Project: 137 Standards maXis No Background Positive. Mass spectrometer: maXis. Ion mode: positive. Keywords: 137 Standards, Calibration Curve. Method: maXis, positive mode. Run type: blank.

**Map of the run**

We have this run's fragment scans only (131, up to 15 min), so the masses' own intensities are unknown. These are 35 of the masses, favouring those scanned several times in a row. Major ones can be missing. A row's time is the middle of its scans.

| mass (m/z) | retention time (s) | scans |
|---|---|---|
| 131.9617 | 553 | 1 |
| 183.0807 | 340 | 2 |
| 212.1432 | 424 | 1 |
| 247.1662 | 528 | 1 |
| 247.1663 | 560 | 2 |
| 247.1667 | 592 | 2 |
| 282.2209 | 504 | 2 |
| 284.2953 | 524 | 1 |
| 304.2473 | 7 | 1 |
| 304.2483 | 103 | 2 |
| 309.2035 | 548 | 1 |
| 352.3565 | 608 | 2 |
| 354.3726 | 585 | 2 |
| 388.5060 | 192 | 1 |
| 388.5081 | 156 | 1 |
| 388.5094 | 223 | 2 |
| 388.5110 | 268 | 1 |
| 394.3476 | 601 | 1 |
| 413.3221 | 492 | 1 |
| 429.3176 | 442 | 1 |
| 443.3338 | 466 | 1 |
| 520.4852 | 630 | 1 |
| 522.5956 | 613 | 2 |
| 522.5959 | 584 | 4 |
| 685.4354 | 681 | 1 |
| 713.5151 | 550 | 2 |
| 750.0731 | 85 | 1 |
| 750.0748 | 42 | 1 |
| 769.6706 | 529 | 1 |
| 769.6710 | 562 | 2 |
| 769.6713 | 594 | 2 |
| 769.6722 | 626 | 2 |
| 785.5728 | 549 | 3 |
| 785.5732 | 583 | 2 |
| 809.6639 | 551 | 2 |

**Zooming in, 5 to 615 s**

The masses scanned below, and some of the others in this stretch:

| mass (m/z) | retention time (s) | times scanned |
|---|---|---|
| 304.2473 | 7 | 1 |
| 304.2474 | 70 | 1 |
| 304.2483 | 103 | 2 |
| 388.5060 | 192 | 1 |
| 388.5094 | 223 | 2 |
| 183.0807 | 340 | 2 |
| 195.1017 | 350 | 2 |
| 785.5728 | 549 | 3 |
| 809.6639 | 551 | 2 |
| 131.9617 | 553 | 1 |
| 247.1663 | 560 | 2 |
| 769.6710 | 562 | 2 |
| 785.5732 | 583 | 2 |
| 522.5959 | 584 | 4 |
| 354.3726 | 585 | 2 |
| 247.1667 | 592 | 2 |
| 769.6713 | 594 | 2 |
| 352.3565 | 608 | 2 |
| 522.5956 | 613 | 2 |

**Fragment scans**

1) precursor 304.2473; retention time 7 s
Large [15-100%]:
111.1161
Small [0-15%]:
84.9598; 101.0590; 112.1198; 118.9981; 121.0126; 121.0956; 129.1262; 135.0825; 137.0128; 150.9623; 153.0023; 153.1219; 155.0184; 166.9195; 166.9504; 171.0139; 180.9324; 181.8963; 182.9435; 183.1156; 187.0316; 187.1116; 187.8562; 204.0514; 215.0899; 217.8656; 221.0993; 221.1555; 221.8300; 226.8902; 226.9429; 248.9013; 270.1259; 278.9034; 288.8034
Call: Tentative composition C16H34NO4+. Confidence 0.86.
Fragment ions:
  101.0590 C5H9O2+
  111.1161 C8H15+
  129.1262 C8H17O+

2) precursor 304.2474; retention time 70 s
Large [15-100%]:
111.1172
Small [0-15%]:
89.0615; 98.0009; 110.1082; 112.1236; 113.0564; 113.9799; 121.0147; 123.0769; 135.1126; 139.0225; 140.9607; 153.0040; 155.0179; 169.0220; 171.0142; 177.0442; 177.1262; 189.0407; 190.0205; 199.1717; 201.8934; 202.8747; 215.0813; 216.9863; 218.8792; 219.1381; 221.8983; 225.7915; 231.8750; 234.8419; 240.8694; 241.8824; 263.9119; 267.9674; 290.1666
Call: Tentative composition C16H34NO4+. Confidence 0.68.
Fragment ions:
  111.1172 C8H15+

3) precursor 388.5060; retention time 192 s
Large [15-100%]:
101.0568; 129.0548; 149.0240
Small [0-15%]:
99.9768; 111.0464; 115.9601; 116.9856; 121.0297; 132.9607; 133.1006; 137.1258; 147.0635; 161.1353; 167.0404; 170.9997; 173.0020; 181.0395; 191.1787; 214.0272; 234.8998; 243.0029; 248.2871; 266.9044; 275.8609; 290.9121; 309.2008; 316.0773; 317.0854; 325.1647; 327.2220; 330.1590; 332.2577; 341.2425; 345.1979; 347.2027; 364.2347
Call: By mass alone: 133.1006 C10H13+, 129.0548 C6H9O3+.

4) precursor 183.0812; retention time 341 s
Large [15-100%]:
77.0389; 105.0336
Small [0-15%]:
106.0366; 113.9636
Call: [M+H]+ of C13H10O; best candidate, uncertain: Benzophenone, O=C(c1ccccc1)c1ccccc1. This scan alone may not settle the call. Confidence 0.54.
Structure candidates for C13H10O [M+H]+, most likely first:
  Benzophenone, O=C(c1ccccc1)c1ccccc1 (0.54)
  Carlina oxide, C(#Cc1ccco1)Cc1ccccc1 (0.06)
  2-(3-phenylpropa-1,2-dienyl)furan, C(=Cc1ccccc1)=Cc1ccco1 (0.05)
  not listed (0.35)
Fragment ions:
  77.0389 C6H5+
  105.0336 C7H5O+

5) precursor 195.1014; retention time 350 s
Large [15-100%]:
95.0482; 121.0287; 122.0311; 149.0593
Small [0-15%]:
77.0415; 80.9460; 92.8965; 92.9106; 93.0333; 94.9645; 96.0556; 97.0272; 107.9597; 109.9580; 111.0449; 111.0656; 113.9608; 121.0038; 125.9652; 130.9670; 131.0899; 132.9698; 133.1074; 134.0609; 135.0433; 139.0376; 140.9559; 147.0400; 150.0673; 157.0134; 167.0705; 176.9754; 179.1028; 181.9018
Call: Likely formula C11H14O3 ([M+H]+, ion C11H15O3+). Confidence 0.90.
Structure candidates for C11H14O3 [M+H]+, most likely first:
  Isobutyl 4-hydroxybenzoate, CC(C)COC(=O)c1ccc(O)cc1 (0.08)
  Butyl salicylate, CCCCOC(=O)c1ccccc1O (0.06)
  Isobutyl salicylate, CC(C)COC(=O)c1ccccc1O (0.05)
  not listed (0.81)
Fragment ions:
  93.0333 C6H5O+
  95.0482 C6H7O+
  111.0449 C6H7O2+
  121.0287 C7H5O2+
  135.0433 C8H7O2+
  149.0593 C9H9O2+
  167.0705 C9H11O3+

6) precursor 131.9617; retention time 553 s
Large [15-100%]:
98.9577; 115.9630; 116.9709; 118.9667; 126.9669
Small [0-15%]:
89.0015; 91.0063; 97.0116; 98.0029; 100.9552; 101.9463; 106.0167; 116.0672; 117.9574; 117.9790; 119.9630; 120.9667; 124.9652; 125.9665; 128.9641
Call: Likely inorganic or metal-containing ion. Confidence 0.80.

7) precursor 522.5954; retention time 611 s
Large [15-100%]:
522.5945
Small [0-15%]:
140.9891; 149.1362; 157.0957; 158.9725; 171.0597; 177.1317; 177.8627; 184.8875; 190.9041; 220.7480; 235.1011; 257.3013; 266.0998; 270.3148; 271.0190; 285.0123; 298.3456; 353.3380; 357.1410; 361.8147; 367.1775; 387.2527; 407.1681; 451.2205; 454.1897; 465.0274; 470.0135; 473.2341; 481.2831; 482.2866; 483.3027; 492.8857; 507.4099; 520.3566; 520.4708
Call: Tentative composition C36H76N+.

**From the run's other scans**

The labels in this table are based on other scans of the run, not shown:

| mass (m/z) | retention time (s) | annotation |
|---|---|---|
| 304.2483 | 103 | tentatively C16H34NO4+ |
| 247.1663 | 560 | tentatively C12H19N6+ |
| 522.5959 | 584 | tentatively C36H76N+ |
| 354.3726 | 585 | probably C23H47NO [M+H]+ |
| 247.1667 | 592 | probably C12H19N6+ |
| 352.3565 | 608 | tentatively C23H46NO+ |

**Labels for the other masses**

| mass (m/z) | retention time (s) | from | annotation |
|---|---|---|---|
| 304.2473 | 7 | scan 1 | tentatively C16H34NO4+ |
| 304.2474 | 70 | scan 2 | tentatively C16H34NO4+ |
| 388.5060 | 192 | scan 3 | unknown |
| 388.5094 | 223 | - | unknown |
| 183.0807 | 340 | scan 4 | tentatively Benzophenone, C13H10O [M+H]+, usually a lab contaminant |
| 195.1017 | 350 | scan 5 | probably C11H14O3 [M+H]+ |
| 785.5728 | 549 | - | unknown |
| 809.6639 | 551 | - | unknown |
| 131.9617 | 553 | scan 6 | probably an inorganic or metal-containing ion |
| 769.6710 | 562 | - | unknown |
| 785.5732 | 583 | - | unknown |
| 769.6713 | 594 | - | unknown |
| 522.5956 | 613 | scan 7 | tentatively C36H76N+ |